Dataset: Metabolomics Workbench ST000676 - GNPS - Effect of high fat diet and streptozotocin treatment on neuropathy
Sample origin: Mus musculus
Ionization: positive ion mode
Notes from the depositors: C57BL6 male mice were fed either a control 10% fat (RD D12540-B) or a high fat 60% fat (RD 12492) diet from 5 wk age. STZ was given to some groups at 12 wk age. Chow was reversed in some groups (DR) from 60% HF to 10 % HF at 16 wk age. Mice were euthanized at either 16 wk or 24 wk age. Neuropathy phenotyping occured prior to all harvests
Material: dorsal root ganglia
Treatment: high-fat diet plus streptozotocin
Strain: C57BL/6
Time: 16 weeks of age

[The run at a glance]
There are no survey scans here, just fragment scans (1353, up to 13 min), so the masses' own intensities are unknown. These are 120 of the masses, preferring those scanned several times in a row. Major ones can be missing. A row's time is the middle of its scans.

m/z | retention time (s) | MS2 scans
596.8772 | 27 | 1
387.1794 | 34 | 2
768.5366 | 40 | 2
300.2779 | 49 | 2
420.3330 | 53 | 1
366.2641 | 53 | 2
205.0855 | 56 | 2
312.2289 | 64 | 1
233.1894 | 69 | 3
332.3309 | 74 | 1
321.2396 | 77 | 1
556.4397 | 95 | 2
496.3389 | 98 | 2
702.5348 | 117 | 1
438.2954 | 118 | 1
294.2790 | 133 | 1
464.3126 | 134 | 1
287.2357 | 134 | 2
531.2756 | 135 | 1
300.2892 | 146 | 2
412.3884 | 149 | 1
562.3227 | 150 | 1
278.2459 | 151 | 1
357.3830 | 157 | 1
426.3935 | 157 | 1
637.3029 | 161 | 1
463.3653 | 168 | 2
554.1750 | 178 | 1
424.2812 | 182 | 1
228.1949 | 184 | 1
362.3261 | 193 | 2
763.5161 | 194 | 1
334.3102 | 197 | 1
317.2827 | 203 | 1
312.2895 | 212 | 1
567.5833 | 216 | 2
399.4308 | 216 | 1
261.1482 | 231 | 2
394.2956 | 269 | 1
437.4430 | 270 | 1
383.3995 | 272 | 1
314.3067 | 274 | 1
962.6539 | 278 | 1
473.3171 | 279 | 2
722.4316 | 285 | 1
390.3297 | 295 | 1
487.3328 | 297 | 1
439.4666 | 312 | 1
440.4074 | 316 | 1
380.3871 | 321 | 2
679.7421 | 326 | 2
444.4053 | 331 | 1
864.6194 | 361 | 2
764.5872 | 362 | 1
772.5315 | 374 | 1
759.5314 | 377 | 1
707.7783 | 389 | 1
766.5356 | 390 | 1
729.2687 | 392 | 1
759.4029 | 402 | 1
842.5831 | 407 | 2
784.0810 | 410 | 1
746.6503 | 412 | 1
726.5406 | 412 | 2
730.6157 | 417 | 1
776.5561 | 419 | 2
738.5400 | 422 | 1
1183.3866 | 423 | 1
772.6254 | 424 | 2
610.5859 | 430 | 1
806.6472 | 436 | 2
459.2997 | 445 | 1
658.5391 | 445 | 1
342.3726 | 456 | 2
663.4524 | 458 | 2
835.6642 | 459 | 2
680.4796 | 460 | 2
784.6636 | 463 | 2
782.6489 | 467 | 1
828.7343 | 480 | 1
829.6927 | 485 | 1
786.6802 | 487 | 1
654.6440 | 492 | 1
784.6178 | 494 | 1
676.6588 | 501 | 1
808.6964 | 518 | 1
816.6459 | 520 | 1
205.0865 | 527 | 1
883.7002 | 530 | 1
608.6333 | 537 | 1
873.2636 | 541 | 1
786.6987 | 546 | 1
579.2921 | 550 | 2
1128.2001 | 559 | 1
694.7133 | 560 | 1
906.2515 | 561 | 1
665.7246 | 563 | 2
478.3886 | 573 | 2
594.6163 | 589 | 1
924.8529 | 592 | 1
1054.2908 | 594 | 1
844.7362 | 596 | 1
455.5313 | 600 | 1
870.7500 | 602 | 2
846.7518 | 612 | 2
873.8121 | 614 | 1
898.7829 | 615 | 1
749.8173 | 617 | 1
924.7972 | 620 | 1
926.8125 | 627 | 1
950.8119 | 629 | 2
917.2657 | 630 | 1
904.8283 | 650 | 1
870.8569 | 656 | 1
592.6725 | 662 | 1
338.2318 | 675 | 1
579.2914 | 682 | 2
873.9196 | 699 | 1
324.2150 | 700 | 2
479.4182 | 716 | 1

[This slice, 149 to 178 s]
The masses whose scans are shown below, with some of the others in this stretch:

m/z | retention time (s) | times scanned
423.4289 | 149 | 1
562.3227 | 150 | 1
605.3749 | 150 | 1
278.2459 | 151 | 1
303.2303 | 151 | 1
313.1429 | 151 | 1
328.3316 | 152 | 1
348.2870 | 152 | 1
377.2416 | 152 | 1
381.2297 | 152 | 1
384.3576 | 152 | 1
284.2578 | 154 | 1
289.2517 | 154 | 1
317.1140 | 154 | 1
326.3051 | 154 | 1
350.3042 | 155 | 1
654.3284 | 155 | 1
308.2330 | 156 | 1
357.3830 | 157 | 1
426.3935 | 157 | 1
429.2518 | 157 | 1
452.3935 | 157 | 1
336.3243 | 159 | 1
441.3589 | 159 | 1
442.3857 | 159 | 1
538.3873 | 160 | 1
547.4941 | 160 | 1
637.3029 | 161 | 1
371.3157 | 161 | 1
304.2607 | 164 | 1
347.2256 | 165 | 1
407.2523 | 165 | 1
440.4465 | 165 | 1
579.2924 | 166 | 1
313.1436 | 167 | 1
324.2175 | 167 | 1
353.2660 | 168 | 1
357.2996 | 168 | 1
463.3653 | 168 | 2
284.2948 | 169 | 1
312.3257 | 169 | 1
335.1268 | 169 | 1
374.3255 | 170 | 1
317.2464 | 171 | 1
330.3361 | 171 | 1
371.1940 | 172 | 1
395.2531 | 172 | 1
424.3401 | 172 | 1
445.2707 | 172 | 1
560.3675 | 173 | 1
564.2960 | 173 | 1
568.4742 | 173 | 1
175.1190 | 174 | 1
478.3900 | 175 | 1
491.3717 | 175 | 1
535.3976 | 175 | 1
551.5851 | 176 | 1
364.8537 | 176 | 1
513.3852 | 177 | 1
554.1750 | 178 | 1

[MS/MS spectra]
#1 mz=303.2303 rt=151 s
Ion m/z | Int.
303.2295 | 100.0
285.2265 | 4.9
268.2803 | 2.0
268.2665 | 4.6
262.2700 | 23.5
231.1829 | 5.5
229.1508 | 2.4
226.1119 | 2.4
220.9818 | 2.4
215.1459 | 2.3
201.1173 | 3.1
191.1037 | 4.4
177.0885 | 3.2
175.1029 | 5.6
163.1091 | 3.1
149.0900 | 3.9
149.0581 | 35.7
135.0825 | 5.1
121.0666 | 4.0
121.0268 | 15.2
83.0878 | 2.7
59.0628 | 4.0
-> Tentative composition C20H31O2+.

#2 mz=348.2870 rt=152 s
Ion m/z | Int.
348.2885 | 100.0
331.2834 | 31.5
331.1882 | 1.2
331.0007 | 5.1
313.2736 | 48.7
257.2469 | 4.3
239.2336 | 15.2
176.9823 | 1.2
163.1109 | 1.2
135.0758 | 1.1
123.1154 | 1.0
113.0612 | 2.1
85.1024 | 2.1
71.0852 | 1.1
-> Likely formula C20H39NO2 ([M+Na]+, ion C20H39NNaO2+). This ion alone may not settle the call.
Peaks: 257.2469: C16H33O2+ (C4H6NNa lost); 348.2885: C20H39NNaO2+ (precursor)

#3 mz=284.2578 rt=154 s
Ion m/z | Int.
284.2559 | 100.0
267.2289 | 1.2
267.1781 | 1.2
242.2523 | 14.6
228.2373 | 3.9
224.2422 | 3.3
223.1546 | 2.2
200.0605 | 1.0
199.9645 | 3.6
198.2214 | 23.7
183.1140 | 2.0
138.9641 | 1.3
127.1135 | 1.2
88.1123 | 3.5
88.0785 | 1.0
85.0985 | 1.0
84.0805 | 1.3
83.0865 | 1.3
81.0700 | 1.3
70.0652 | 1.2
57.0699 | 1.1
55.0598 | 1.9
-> The ion is C17H34NO2+. A better scan would help confirm this.
Peaks: 57.0699: C4H9+; 70.0652: C4H8N+; 81.0700: C6H9+; 83.0865: C6H11+; 84.0805: C5H10N+; 88.1123: C5H14N+; 198.2214: C13H28N+ (C4H6O2 lost); 284.2559: C17H34NO2+ (precursor)

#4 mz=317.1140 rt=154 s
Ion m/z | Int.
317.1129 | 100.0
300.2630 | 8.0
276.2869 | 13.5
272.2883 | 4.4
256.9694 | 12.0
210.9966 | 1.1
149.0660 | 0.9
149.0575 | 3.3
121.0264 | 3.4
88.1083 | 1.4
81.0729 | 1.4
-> Tentative composition C16H22KO4+. This ion alone may not settle the call.

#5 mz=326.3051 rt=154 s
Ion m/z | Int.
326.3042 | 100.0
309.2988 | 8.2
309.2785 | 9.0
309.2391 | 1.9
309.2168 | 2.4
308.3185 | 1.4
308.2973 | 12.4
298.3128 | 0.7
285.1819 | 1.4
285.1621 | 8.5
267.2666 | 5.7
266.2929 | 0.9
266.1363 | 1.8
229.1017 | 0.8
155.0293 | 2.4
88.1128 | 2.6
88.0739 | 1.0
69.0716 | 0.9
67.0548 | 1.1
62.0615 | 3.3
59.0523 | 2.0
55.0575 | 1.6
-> Appears at about the same time as scan 2, and together they fit one molecule, C20H39NO2, as [M+Na]+ there and [M+H]+ here. So this ion is probably C20H40NO2+.

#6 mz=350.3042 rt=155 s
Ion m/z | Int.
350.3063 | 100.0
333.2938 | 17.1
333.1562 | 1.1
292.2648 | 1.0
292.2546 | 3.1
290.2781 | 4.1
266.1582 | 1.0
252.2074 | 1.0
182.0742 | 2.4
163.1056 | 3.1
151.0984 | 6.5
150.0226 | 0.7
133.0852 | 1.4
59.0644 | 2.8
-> Tentative composition C22H40NO2+. A better scan would help confirm this.

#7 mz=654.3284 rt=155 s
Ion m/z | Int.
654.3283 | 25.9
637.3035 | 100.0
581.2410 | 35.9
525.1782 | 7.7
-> [M+NH4]+ of C33H50O8P2; best candidate, uncertain: CC(C)(C)c1ccc(OP2(=O)OCC3(CO2)COP(=O)(Oc2ccc(C(C)(C)C)cc2C(C)(C)C)OC3)c(C(C)(C)C)c1. A better scan would help confirm this.
Peaks: 525.1782: C25H35O8P2+; 581.2410: C29H43O8P2+ (C4H11N lost); 637.3035: C33H51O8P2+ (NH3 lost); 654.3283: C33H54NO8P2+ (precursor)
Candidates for C33H50O8P2 [M+NH4]+, with the chance of each: 57% CC(C)(C)c1ccc(OP2(=O)OCC3(CO2)COP(=O)(Oc2ccc(C(C)(C)C)cc2C(C)(C)C)OC3)c(C(C)(C)C)c1; 43% other

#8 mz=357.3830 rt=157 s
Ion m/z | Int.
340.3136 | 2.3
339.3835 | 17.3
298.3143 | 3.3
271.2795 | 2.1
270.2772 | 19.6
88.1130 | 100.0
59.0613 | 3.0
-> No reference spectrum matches. Candidate ion formulas, none certain: C22H49N2O+ 0.61. Top candidate: [M+H]+ of C22H48N2O. Under C22H49N2O+: peaks explained: 270.2772 C17H36NO+, 88.1130 C5H14N+.

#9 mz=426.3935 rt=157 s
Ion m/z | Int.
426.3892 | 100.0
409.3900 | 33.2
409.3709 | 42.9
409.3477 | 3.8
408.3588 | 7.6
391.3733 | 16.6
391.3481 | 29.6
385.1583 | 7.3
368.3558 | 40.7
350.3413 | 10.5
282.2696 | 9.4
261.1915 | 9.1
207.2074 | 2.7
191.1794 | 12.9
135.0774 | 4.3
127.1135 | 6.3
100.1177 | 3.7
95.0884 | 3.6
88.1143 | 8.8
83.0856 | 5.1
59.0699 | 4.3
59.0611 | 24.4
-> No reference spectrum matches. No formula scored well. Low-mass fragments fit 83.0856 C6H11+, 59.0611 C2H7N2+.

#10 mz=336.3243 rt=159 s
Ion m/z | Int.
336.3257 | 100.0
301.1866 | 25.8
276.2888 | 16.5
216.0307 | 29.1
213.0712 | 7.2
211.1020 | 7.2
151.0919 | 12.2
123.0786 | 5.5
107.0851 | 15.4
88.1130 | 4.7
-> Tentative composition C22H42NO+. A better scan would help confirm this.

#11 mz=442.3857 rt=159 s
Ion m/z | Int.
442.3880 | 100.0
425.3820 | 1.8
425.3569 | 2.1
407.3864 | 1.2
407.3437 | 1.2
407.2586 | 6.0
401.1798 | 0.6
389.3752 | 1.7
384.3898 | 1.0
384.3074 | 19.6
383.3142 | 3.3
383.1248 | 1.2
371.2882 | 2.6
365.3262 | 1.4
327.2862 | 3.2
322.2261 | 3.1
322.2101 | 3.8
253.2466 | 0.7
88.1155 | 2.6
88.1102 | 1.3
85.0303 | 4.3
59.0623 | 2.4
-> Tentative composition C26H52NO4+. A better scan would help confirm this.

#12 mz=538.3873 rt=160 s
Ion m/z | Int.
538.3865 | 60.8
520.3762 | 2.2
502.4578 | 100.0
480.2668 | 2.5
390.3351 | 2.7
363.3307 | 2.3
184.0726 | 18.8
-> The ion is C27H57NO7P+. A better scan would help confirm this. Much of the strong signal is not assigned to this ion.

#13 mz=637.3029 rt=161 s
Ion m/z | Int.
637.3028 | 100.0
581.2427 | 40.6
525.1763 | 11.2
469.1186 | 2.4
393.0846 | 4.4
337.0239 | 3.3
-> Tentative composition C33H51O8P2+. This ion alone may not settle the call.
Peaks: 393.0846: C15H23O8P2+; 469.1186: C21H27O8P2+; 525.1763: C25H35O8P2+; 581.2427: C29H43O8P2+ (C4H8 lost); 637.3028: C33H51O8P2+ (precursor)

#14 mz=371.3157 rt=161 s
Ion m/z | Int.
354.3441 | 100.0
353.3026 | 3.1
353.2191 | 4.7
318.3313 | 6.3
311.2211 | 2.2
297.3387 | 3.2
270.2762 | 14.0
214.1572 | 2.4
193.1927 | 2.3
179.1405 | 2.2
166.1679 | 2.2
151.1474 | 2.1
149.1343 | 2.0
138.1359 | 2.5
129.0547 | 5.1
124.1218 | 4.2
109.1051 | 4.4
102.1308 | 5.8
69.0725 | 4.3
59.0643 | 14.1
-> Tentative composition C22H43O4+. A better scan would help confirm this. Much of the strong signal is not assigned to this ion.

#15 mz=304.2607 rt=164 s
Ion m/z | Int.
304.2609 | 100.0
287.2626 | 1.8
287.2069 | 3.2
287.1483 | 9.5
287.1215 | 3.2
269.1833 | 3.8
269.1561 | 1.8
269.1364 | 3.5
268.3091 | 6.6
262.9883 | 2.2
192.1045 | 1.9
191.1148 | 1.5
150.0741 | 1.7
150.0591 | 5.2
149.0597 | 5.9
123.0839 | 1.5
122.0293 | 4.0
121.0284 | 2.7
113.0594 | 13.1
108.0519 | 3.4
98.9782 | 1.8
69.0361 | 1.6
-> The ion is C18H35NNaO+. This ion alone may not settle the call.

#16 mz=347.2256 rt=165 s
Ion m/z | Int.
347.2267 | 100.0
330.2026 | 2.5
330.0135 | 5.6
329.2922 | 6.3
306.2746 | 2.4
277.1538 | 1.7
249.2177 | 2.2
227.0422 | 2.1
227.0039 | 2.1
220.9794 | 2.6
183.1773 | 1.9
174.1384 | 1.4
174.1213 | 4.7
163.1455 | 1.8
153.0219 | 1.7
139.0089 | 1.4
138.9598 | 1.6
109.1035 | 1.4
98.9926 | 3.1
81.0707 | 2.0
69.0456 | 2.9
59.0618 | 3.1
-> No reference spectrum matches. No formula scored well. Low-mass fragments fit 81.0707 C6H9+, 69.0456 C3H5N2+.

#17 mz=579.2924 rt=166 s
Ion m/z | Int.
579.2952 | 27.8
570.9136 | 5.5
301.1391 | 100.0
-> Tentative composition C32H44NaO8+.
Peaks: 301.1391: C16H22NaO4+; 579.2952: C32H44NaO8+ (precursor)

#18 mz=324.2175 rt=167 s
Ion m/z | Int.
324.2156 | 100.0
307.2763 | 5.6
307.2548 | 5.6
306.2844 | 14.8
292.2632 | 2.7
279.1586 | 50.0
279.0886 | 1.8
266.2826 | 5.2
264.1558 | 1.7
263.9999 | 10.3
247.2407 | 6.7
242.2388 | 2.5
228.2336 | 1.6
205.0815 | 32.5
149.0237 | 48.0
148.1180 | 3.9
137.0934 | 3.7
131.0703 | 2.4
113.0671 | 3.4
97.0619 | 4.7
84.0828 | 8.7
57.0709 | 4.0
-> The ion is C18H30NO4+. A better scan would help confirm this.
Peaks: 57.0709: C4H9+; 131.0703: C6H11O3+; 149.0237: C8H5O3+; 279.1586: C16H23O4+ (C2H7N lost); 324.2156: C18H30NO4+ (precursor)

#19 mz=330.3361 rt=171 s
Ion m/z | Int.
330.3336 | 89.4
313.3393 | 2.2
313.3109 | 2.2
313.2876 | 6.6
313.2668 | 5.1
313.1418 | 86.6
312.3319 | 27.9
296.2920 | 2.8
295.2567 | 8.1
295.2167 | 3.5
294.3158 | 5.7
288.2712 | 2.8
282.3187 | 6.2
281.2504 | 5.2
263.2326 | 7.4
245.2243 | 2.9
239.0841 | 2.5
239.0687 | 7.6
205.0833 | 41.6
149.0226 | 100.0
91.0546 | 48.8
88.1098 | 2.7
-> Tentative composition C20H44NO2+. Much of the strong signal is not assigned to this ion.

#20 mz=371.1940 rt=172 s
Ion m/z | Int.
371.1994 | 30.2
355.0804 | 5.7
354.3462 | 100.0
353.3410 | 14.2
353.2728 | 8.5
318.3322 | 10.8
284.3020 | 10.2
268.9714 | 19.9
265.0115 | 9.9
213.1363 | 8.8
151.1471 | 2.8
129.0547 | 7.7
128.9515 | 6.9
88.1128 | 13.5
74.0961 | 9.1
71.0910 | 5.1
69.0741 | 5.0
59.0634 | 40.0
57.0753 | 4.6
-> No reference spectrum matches. No formula scored well. Low-mass fragments fit 88.1128 C5H14N+, 74.0961 C4H12N+.

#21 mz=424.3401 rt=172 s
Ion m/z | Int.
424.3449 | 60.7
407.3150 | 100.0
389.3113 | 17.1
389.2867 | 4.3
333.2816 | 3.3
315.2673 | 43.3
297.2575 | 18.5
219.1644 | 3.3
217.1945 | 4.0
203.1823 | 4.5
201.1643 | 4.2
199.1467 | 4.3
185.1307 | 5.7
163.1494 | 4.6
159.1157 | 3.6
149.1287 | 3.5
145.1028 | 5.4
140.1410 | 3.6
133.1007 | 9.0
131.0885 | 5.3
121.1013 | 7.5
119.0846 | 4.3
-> Likely formula C25H42O4 ([M+NH4]+, ion C25H46NO4+).
Peaks: 119.0846: C9H11+; 121.1013: C9H13+; 133.1007: C10H13+; 199.1467: C15H19+; 201.1643: C15H21+; 297.2575: C22H33+; 315.2673: C22H35O+; 407.3150: C25H43O4+ (NH3 lost); 424.3449: C25H46NO4+ (precursor)

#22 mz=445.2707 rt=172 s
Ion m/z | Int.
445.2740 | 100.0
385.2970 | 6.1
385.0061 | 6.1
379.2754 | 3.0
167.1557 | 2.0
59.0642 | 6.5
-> Comes out with scan 21, and together they fit one molecule, C25H42O4, as [M+NH4]+ there and [M+K]+ here. That would make the ion C25H42KO4+.

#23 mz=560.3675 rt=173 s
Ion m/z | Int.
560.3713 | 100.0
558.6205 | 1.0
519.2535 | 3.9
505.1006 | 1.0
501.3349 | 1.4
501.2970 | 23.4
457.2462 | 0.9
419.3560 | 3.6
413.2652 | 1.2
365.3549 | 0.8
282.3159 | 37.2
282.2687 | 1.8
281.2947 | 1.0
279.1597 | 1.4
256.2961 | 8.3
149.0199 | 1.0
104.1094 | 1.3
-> Likely formula C27H56NO7P ([M+Na]+, ion C27H56NNaO7P+). A better scan would help confirm this.
Peaks: 282.3159: C19H40N+; 501.2970: C24H47NaO7P+ (C3H9N lost); 560.3713: C27H56NNaO7P+ (precursor)

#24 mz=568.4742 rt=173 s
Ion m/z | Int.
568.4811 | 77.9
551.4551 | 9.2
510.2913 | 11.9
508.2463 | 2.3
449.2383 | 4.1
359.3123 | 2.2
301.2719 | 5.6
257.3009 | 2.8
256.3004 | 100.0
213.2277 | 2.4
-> Tentative composition C30H66NO8+. A better scan would help confirm this.
Peaks: 256.3004: C17H38N+; 301.2719: C18H37O3+; 551.4551: C30H63O8+ (NH3 lost); 568.4811: C30H66NO8+ (precursor)

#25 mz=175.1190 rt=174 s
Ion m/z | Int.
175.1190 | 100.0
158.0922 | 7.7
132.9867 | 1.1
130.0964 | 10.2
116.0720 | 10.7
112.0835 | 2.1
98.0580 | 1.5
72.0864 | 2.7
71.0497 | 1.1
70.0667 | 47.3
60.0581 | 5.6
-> The ion is C6H15N4O2+. A better scan would help confirm this.

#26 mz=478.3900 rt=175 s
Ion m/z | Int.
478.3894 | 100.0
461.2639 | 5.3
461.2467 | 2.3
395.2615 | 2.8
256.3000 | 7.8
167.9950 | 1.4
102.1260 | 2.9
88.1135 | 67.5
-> The ion is C29H52NO4+. A better scan would help confirm this.

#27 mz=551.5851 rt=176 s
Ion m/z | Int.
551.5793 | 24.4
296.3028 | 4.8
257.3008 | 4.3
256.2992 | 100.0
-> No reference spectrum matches. Candidate ion formulas, none certain: C36H75N2O+ 0.16.

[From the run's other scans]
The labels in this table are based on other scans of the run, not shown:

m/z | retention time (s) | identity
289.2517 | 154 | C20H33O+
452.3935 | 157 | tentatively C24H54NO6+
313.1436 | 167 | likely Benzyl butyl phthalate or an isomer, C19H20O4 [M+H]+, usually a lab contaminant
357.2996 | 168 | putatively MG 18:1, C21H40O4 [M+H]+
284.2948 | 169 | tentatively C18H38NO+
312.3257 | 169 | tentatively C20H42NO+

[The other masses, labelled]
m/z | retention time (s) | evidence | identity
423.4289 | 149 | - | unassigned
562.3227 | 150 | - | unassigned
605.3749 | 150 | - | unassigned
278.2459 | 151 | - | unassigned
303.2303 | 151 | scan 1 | tentatively C20H31O2+
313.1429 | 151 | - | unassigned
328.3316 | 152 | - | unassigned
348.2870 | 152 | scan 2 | probably C20H39NO2 [M+Na]+
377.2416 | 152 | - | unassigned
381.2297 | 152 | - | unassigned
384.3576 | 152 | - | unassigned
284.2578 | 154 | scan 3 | probably C17H34NO2+
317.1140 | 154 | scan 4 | tentatively C16H22KO4+
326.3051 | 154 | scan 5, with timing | probably [M+H]+ of the molecule that gives 348.2870 (C20H39NO2)
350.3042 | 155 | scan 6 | tentatively C22H40NO2+
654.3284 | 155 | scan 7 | tentatively CC(C)(C)c1ccc(OP2(=O)OCC3(CO2)COP(=O)(Oc2ccc(C(C)(C)C)cc2C(C)(C)C)OC3)c(C(C)(C)C)c1, C33H50O8P2 [M+NH4]+, usually a lab contaminant
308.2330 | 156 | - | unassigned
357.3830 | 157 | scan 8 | unassigned
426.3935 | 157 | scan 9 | unassigned
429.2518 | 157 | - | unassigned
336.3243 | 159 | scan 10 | tentatively C22H42NO+
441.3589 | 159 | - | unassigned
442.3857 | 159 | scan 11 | tentatively C26H52NO4+
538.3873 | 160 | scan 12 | probably C27H57NO7P+ (the spectrum may be mixed)
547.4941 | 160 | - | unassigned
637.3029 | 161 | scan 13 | tentatively C33H51O8P2+
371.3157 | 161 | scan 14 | tentatively C22H43O4+ (the spectrum may be mixed)
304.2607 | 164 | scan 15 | probably C18H35NNaO+
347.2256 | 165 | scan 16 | unassigned
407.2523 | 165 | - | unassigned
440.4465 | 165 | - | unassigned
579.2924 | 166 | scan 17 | tentatively C32H44NaO8+
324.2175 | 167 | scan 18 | probably C18H30NO4+
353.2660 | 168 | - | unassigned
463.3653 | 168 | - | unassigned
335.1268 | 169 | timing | probably [M+Na]+ of the molecule that gives 313.1436 (likely Benzyl butyl phthalate or an isomer), usually a lab contaminant
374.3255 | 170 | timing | probably [M+NH4]+ of the molecule that gives 357.2996 (putatively MG 18:1)
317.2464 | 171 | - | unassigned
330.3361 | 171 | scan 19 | tentatively C20H44NO2+ (the spectrum may be mixed)
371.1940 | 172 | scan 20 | unassigned
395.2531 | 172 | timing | probably [M+K]+ of the molecule that gives 357.2996 (putatively MG 18:1)
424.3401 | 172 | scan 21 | probably C25H42O4 [M+NH4]+
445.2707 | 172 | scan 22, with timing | probably [M+K]+ of the molecule that gives 424.3401 (C25H42O4)
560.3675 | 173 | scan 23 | probably C27H56NO7P [M+Na]+
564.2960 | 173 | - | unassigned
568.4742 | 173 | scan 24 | tentatively C30H66NO8+
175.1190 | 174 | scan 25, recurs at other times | probably C6H15N4O2+ (perhaps background, or a peak's tail)
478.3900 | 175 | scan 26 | probably C29H52NO4+
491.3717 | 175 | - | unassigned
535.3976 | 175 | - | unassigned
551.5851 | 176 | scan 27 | unassigned
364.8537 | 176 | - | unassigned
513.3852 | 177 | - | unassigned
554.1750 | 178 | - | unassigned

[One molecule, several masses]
- At 152 s, 2 masses probably come from one molecule, C20H39NO2: 348.2870 [M+Na]+ and 326.3051 [M+H]+.
- At 167 s, 2 masses probably come from one molecule, likely Benzyl butyl phthalate or an isomer (C19H20O4), usually a lab contaminant: 313.1436 [M+H]+ and 335.1268 [M+Na]+.
- At 168 s, 3 masses probably come from one molecule, putatively MG 18:1 (C21H40O4): 357.2996 [M+H]+, 374.3255 [M+NH4]+ and 395.2531 [M+K]+.
- At 172 s, 2 masses probably come from one molecule, C25H42O4: 424.3401 [M+NH4]+ and 445.2707 [M+K]+.